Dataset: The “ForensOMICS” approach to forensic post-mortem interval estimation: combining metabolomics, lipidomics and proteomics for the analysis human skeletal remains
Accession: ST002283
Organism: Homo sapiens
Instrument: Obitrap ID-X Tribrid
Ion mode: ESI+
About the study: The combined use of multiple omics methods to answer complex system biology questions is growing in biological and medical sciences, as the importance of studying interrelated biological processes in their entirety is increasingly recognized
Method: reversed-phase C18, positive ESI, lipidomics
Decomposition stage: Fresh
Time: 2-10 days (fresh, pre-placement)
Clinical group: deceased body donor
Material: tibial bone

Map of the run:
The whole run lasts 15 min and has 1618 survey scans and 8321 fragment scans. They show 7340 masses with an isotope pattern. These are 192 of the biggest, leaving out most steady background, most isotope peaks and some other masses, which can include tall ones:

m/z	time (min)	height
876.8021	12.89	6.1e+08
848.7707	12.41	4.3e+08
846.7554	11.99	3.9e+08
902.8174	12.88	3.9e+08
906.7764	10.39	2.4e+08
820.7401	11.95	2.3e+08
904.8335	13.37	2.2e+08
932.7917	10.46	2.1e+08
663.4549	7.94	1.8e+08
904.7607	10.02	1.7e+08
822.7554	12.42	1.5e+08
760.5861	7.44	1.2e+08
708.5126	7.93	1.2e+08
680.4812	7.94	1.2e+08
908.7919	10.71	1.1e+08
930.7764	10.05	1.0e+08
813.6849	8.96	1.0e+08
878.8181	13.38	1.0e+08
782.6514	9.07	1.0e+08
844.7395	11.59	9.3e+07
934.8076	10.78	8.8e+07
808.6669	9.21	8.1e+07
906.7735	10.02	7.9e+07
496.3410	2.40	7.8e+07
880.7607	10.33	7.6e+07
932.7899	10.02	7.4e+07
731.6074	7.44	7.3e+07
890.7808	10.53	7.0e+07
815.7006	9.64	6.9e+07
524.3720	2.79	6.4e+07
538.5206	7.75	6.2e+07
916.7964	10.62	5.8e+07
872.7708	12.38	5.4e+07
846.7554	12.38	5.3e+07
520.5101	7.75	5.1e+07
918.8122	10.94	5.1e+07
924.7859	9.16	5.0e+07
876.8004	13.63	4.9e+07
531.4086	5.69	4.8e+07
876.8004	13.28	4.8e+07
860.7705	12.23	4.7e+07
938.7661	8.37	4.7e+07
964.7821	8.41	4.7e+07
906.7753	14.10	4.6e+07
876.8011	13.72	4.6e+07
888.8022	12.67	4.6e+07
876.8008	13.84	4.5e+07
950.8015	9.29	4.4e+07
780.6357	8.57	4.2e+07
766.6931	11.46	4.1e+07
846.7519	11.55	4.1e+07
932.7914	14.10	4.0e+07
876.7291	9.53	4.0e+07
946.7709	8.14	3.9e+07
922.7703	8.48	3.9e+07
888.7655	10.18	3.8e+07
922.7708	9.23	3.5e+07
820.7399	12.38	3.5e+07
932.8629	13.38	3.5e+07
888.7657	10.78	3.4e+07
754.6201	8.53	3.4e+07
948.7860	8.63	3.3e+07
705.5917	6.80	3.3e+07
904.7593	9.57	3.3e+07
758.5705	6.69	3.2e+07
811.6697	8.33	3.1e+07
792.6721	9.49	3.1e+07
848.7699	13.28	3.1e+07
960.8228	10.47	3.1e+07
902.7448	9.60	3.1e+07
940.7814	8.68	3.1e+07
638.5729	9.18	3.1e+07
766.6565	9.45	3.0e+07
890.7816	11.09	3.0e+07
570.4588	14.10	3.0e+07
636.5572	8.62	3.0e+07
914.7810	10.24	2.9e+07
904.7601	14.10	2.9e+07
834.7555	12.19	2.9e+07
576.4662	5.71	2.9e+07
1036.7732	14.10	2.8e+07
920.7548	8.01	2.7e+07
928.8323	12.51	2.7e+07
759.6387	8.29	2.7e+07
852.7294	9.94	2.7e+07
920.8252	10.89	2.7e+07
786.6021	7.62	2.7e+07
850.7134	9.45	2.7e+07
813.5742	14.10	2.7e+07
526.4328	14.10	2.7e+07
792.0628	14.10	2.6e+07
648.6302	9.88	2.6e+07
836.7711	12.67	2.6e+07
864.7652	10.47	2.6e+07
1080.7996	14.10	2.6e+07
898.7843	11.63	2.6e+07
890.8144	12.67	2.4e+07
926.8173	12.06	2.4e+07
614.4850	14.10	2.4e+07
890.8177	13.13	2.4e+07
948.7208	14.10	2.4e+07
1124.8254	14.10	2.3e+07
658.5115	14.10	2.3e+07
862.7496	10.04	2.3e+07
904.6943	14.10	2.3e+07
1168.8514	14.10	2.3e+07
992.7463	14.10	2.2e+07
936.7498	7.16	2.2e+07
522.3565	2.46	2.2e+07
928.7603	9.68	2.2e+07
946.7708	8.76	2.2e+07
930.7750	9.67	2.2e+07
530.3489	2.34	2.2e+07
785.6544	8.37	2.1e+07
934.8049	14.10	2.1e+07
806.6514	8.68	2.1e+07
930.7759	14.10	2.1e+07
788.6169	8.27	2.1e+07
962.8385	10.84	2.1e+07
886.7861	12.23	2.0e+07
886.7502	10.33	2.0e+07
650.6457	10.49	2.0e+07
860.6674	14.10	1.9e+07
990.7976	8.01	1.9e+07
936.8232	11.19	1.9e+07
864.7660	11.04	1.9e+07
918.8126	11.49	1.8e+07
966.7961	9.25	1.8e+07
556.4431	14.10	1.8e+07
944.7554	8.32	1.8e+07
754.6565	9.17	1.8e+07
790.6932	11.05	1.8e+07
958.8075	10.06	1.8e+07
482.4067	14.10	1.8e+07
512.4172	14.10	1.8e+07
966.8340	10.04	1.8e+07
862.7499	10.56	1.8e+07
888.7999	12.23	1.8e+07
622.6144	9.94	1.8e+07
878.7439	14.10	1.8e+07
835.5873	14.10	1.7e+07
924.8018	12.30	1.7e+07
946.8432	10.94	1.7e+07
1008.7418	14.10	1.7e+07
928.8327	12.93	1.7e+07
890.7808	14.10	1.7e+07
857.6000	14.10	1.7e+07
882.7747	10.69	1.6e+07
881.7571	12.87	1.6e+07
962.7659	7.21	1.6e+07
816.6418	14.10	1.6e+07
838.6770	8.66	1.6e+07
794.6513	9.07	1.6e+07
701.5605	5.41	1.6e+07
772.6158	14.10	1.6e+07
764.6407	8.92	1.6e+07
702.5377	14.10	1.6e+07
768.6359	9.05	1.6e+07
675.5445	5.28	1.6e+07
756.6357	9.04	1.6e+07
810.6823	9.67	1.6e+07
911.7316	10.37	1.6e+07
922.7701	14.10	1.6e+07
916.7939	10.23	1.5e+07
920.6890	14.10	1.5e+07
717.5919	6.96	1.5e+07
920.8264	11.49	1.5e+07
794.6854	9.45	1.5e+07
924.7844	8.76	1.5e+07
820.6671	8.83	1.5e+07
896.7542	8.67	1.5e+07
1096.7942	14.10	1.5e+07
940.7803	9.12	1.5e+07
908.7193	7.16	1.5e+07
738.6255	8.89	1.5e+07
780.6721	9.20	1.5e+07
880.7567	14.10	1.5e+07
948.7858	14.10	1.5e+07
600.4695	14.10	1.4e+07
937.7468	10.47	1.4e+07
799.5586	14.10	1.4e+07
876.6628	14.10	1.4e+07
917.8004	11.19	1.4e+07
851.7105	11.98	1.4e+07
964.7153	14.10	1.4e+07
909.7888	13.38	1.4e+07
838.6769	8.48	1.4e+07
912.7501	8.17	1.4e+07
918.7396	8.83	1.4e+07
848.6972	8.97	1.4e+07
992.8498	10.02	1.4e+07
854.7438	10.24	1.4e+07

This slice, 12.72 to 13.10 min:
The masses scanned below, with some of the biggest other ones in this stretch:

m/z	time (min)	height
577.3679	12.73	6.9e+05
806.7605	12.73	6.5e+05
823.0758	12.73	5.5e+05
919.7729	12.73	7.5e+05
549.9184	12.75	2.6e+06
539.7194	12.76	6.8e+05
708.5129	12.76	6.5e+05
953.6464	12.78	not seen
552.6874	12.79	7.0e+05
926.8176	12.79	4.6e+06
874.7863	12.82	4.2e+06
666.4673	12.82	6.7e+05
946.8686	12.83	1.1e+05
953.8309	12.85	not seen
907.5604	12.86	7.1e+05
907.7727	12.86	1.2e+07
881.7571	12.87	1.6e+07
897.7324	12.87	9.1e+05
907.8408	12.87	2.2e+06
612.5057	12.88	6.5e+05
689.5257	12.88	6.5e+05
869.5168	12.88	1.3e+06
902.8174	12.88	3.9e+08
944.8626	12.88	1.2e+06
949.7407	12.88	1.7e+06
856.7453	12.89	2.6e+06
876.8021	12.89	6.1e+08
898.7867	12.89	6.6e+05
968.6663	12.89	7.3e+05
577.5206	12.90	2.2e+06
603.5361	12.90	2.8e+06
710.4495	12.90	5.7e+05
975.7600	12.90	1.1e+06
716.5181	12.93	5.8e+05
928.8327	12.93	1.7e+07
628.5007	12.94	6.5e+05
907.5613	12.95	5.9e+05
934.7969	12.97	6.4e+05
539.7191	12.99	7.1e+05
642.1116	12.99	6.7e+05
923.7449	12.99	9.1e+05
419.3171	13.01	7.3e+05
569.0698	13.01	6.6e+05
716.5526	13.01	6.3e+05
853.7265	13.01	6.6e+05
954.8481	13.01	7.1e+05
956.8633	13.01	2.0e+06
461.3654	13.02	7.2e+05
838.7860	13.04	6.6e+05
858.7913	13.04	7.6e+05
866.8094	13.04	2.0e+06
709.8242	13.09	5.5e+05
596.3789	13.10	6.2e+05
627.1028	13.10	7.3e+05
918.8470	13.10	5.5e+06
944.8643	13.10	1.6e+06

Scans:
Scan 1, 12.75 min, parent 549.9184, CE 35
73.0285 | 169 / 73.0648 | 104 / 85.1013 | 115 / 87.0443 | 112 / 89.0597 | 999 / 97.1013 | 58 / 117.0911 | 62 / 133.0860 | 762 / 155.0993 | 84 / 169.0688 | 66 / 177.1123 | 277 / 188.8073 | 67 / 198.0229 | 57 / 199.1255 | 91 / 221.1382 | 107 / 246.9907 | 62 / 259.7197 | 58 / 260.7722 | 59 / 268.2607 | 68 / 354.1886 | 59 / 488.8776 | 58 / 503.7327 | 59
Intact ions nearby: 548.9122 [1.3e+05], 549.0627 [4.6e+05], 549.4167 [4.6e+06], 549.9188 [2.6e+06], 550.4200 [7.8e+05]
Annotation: Likely multiply charged ion. Another ion of the same compound would help confirm this. Confidence 0.90. The spectrum may be mixed.

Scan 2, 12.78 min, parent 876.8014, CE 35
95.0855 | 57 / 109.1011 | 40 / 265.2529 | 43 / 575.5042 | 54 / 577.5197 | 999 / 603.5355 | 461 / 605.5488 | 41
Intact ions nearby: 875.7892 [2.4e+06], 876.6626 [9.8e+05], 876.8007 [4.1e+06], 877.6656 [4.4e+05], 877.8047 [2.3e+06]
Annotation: Lipid: TG 52:2 (C55H102O6, [M+NH4]+). Only the total of carbons and double bonds is known.
Peak assignments:
95.0855 C7H11+
109.1011 C8H13+
265.2529 C18H33O+
575.5042 C37H67O4+
577.5197 C37H69O4+
603.5355 C39H71O4+
605.5488 C39H73O4+

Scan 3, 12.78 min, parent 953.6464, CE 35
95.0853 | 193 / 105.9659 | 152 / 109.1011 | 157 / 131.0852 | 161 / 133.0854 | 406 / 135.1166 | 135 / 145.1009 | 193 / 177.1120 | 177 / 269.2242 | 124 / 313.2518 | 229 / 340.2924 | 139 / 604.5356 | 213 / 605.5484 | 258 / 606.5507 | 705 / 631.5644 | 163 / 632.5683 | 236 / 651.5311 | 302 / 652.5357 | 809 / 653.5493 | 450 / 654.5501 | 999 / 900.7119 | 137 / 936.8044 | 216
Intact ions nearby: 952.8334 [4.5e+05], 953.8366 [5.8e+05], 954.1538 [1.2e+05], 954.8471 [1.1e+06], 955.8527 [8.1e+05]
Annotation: Probably PI 44:4, C53H95O13P, as [M+H-H2O]+. A better scan would help confirm this. Confidence 0.71.
Peak assignments:
95.0853 C7H11+
109.1011 C8H13+
131.0852 C10H11+
145.1009 C11H13+
313.2518 C22H33O+
605.5484 C39H73O4+
631.5644 C41H75O4+
651.5311 C36H76O7P+

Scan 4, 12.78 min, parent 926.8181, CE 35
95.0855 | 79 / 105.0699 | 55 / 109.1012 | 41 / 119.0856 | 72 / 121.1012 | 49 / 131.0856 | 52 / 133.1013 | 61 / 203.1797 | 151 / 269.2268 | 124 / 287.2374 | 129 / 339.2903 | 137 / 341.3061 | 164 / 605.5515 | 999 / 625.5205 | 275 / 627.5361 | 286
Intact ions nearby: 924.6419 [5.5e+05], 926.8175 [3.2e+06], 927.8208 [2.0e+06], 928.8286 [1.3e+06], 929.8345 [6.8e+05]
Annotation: Lipid: TG 56:5 (C59H104O6, [M+NH4]+).
Peak assignments:
95.0855 C7H11+
105.0699 C8H9+
109.1012 C8H13+
119.0856 C9H11+
131.0856 C10H11+
203.1797 C15H23+
269.2268 C20H29+
287.2374 C20H31O+
339.2903 C21H39O3+
341.3061 C21H41O3+
605.5515 C39H73O4+
625.5205 C41H69O4+
627.5361 C41H71O4+

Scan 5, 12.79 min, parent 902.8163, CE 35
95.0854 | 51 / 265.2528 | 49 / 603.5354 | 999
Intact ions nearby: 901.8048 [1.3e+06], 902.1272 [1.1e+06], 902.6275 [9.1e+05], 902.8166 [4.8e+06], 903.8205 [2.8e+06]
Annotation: [M+NH4]+ of TG 54:3, C57H104O6 (rule-based lipid annotation).
Peak assignments:
95.0854 C7H11+
265.2528 C18H33O+
603.5354 C39H71O4+

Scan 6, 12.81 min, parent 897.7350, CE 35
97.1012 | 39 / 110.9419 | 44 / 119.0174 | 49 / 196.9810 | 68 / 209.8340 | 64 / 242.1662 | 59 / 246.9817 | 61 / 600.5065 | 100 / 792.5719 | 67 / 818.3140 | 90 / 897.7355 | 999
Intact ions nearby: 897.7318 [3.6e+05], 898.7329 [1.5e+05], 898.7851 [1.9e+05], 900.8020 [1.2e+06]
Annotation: Elutes with scan 2, and together they fit one molecule, C55H102O6, as [M+NH4]+ there and [M+K]+ here. The ion is then C55H102KO6+.

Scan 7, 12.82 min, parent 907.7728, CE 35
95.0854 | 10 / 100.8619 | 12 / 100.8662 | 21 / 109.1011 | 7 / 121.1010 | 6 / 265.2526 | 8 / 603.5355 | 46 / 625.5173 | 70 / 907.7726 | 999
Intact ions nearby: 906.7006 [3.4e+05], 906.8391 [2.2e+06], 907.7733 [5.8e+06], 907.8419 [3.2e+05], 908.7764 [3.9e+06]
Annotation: C57H104NaO6+; most likely C57H104O6 as [M+Na]+. No structure assigned. Confidence 0.94. Class: Glycerolipids.
Peak assignments:
95.0854 C7H11+
109.1011 C8H13+
265.2526 C18H33O+
603.5355 C39H71O4+
907.7726 C57H104NaO6+ precursor

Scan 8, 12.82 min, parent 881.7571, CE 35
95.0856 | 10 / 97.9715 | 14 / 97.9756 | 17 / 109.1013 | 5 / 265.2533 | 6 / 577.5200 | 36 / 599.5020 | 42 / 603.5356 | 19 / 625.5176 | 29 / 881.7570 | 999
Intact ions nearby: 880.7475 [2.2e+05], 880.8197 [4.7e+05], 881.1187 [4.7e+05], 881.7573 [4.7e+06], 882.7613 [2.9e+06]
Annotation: Appears at about the same time as scan 2, and together they fit one molecule, C55H102O6, as [M+NH4]+ there and [M+Na]+ here. The ion is then C55H102NaO6+.
Peak assignments:
95.0856 C7H11+
109.1013 C8H13+
265.2533 C18H33O+
577.5200 C37H69O4+
603.5356 C39H71O4+
625.5176 C39H70NaO4+
881.7570 C55H102NaO6+ precursor

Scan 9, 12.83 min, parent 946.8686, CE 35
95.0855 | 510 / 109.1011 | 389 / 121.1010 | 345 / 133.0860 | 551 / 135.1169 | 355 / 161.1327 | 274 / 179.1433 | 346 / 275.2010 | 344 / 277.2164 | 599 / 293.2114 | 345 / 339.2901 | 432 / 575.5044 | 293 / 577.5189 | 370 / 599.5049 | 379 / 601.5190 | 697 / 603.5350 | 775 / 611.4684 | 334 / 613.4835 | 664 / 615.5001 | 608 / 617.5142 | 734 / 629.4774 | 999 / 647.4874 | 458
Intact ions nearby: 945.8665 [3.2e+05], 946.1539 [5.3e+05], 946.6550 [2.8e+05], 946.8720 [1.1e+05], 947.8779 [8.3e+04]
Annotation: Ion formula C60H114NO6+; adduct and structure open. What was isolated is the M+2 isotope of that ion. Confidence 0.95. The spectrum may be mixed.

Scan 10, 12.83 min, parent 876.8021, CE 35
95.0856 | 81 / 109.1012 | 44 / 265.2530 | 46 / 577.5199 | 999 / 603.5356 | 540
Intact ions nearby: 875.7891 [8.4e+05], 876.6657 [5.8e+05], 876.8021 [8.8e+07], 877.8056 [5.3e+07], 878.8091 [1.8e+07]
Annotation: Lipid: TG 52:2 (C55H102O6, [M+NH4]+).
Peak assignments:
95.0856 C7H11+
109.1012 C8H13+
265.2530 C18H33O+
577.5199 C37H69O4+
603.5356 C39H71O4+

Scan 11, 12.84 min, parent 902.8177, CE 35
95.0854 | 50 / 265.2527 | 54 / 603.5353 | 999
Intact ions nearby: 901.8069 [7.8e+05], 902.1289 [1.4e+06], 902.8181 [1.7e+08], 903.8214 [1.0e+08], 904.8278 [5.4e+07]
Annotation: [M+NH4]+ of TG 54:3, C57H104O6 (rule-based lipid annotation).
Peak assignments:
95.0854 C7H11+
265.2527 C18H33O+
603.5353 C39H71O4+

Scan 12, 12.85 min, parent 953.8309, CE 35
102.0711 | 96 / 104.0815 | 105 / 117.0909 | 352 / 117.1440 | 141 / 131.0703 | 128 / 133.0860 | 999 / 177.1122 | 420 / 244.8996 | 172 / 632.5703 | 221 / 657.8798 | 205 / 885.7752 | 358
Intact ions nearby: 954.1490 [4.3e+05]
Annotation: By mass alone: 131.0703 C6H11O3+, 117.0909 C6H13O2+, 104.0815 C3H10N3O+.

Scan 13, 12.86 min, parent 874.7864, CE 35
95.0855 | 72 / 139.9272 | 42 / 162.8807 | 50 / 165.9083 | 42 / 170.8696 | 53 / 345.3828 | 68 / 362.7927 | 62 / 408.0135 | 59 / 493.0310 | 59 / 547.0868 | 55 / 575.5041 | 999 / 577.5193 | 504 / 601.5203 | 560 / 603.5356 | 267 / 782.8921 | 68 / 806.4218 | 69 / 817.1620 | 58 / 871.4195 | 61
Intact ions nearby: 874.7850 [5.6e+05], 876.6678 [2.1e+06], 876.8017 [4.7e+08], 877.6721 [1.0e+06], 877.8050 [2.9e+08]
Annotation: triacylglycerol; TG 52:3; C55H100O6; [M+NH4]+. Sum composition; the individual chains are not resolved.
Peak assignments:
95.0855 C7H11+
575.5041 C37H67O4+
577.5193 C37H69O4+
601.5203 C39H69O4+
603.5356 C39H71O4+

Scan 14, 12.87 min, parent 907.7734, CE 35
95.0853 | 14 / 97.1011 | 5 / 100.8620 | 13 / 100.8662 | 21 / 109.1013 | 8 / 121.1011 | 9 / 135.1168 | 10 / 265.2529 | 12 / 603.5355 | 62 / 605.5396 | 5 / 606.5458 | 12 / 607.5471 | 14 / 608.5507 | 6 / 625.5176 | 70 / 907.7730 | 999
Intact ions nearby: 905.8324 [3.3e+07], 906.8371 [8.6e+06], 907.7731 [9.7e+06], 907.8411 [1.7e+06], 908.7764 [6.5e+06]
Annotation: C57H104NaO6+; most likely C57H104O6 as [M+Na]+. No structure assigned. Confidence 0.97. Class: Glycerolipids.
Peak assignments:
95.0853 C7H11+
97.1011 C7H13+
109.1013 C8H13+
265.2529 C18H33O+
603.5355 C39H71O4+
607.5471 C42H71O2+
907.7730 C57H104NaO6+ precursor

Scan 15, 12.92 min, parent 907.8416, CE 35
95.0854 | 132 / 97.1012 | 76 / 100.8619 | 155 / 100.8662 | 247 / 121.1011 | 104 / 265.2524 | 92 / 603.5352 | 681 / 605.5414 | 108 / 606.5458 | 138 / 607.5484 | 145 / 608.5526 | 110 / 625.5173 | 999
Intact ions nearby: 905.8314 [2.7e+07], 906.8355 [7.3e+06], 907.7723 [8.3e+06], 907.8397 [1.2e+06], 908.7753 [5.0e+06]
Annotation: Best ion formula, uncertain: C56H111N2O6+. Another ion of the same compound would help confirm this. The spectrum may be mixed.

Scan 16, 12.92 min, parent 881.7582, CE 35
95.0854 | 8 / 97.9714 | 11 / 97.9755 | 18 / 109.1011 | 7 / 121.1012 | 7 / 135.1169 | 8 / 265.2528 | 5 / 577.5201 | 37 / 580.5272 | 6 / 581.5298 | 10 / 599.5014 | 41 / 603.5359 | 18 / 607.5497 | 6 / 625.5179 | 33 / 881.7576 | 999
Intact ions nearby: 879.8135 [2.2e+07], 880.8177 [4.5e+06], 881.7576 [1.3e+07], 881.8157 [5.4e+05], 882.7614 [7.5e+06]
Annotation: Elutes with scan 2, and the two masses fit one molecule, C55H102O6, as [M+NH4]+ there and [M+Na]+ here. That would make the ion C55H102NaO6+.
Peak assignments:
95.0854 C7H11+
109.1011 C8H13+
265.2528 C18H33O+
577.5201 C37H69O4+
581.5298 C40H69O2+
603.5359 C39H71O4+
625.5179 C39H70NaO4+
881.7576 C55H102NaO6+ precursor

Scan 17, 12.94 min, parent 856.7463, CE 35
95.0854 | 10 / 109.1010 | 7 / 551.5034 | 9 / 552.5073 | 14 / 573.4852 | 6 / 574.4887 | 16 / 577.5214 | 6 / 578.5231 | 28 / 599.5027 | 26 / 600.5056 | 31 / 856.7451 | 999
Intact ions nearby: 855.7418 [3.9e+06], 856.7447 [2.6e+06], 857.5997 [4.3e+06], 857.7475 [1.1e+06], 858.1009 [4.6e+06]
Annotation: Best ion formula, uncertain: C55H99O6+. What was isolated is the M+1 isotope of that ion.

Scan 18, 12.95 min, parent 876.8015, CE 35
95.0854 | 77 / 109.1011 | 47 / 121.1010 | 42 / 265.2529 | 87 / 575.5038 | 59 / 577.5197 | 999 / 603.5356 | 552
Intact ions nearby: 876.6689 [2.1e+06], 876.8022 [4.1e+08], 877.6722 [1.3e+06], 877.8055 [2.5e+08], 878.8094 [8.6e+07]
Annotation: Level 3: TG 52:2 | C55H102O6 | [M+NH4]+.
Peak assignments:
95.0854 C7H11+
109.1011 C8H13+
265.2529 C18H33O+
575.5038 C37H67O4+
577.5197 C37H69O4+
603.5356 C39H71O4+

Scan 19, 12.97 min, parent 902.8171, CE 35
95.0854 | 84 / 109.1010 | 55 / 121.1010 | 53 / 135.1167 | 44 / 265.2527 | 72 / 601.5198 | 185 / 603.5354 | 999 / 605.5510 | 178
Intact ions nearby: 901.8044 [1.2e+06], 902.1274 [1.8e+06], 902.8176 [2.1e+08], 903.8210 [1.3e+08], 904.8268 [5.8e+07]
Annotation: [M+NH4]+ of TG 54:3, C57H104O6 (rule-based lipid annotation).
Peak assignments:
95.0854 C7H11+
109.1010 C8H13+
265.2527 C18H33O+
601.5198 C39H69O4+
603.5354 C39H71O4+
605.5510 C39H73O4+

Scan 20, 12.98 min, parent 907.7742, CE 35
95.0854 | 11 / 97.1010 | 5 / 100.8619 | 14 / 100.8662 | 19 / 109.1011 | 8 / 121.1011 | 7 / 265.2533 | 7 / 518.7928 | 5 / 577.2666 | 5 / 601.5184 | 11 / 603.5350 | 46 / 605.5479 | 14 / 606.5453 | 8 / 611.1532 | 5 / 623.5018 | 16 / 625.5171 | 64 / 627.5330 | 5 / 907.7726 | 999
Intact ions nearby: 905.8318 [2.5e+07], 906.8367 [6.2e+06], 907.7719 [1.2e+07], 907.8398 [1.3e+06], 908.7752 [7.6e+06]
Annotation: Best ion formula, uncertain: C57H104NaO6+.
Peak assignments:
95.0854 C7H11+
97.1010 C7H13+
109.1011 C8H13+
265.2533 C18H33O+
603.5350 C39H71O4+
623.5018 C39H68NaO4+
907.7726 C57H104NaO6+ precursor

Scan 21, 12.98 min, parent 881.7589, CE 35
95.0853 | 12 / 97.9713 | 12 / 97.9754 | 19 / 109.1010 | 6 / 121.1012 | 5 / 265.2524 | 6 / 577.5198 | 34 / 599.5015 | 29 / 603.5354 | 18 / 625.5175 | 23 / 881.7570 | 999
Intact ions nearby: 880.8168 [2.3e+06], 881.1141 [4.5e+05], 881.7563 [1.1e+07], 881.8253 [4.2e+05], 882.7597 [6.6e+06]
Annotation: This mass peaks at the same time as that of scan 2, and together they fit one molecule, C55H102O6, as [M+NH4]+ there and [M+Na]+ here. That would make the ion C55H102NaO6+.
Peak assignments:
95.0853 C7H11+
109.1010 C8H13+
265.2524 C18H33O+
577.5198 C37H69O4+
603.5354 C39H71O4+
625.5175 C39H70NaO4+
881.7570 C55H102NaO6+ precursor

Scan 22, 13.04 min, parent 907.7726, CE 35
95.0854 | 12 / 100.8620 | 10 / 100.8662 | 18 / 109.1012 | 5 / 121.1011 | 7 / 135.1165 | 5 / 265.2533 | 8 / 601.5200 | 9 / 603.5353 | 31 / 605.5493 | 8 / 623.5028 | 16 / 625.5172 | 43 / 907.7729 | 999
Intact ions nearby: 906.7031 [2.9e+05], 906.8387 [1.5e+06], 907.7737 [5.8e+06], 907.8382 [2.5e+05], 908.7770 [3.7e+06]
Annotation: Best ion formula, uncertain: C57H104NaO6+.
Peak assignments:
95.0854 C7H11+
109.1012 C8H13+
265.2533 C18H33O+
601.5200 C39H69O4+
603.5353 C39H71O4+
623.5028 C39H68NaO4+
907.7729 C57H104NaO6+ precursor

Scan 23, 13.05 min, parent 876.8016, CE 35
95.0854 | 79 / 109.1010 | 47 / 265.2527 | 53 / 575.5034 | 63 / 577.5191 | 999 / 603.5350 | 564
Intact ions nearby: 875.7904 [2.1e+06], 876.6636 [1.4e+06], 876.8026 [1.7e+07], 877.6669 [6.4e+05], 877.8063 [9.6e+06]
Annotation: Level 3: TG 52:2 | C55H102O6 | [M+NH4]+. Sum composition; the individual chains are not resolved.
Peak assignments:
95.0854 C7H11+
109.1010 C8H13+
265.2527 C18H33O+
575.5034 C37H67O4+
577.5191 C37H69O4+
603.5350 C39H71O4+

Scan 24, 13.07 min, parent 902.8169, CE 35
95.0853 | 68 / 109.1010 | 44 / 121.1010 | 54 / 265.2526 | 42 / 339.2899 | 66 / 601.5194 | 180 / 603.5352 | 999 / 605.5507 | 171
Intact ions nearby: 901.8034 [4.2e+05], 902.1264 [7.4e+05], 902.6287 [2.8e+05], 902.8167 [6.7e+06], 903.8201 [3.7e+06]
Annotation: [M+NH4]+ of TG 54:3, C57H104O6 (rule-based lipid annotation).
Peak assignments:
95.0853 C7H11+
109.1010 C8H13+
265.2526 C18H33O+
339.2899 C21H39O3+
601.5194 C39H69O4+
603.5352 C39H71O4+
605.5507 C39H73O4+

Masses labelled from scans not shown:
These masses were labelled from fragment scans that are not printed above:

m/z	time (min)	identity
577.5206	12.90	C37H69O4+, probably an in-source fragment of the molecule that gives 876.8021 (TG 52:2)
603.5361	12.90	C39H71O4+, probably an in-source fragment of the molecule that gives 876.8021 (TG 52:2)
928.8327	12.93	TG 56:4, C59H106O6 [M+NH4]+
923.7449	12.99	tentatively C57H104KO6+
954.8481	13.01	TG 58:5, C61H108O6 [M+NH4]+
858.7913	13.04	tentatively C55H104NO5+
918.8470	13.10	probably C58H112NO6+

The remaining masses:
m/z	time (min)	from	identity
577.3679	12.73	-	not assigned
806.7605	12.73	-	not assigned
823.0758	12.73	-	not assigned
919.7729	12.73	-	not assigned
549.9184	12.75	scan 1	probably a multiply charged ion
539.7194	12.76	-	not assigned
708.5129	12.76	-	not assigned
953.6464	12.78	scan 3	likely PI 44:4, C53H95O13P [M+H-H2O]+ (not in the survey scan, so doubtful)
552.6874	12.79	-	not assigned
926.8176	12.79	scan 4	TG 56:5, C59H104O6 [M+NH4]+
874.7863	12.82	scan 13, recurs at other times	TG 52:3, C55H100O6 [M+NH4]+ (perhaps background, or a peak's tail)
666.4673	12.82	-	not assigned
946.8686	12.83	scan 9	perhaps an isotope peak of C60H114NO6+
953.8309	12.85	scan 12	not assigned
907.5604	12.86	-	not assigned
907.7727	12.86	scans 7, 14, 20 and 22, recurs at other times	probably C57H104O6 [M+Na]+ (perhaps background, or a peak's tail)
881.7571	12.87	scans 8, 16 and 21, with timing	probably [M+Na]+ of the molecule that gives 876.8021 (TG 52:2)
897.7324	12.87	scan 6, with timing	probably [M+K]+ of the molecule that gives 876.8021 (TG 52:2)
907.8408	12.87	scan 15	tentatively C56H111N2O6+ (the spectrum may be mixed)
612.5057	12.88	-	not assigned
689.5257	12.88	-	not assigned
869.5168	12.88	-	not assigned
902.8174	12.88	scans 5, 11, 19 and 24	TG 54:3, C57H104O6 [M+NH4]+
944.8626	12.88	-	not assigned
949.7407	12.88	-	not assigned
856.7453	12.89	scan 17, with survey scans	probably an isotope peak of 855.7419
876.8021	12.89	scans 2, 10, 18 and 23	TG 52:2, C55H102O6 [M+NH4]+
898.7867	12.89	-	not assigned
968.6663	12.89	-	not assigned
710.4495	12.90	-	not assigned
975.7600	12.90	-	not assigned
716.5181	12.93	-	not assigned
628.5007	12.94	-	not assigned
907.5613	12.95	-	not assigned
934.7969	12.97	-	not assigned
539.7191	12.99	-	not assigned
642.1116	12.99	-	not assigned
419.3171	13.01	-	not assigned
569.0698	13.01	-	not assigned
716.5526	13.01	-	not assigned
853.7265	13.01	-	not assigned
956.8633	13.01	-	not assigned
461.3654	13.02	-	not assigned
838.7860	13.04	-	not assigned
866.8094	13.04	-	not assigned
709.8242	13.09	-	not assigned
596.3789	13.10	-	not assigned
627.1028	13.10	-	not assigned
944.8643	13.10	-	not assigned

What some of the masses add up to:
- At 12.89 min, 5 masses probably come from one molecule, TG 52:2 (C55H102O6): 876.8021 [M+NH4]+, 881.7571 [M+Na]+, 897.7324 [M+K]+, 577.5206 fragment and 603.5361 fragment.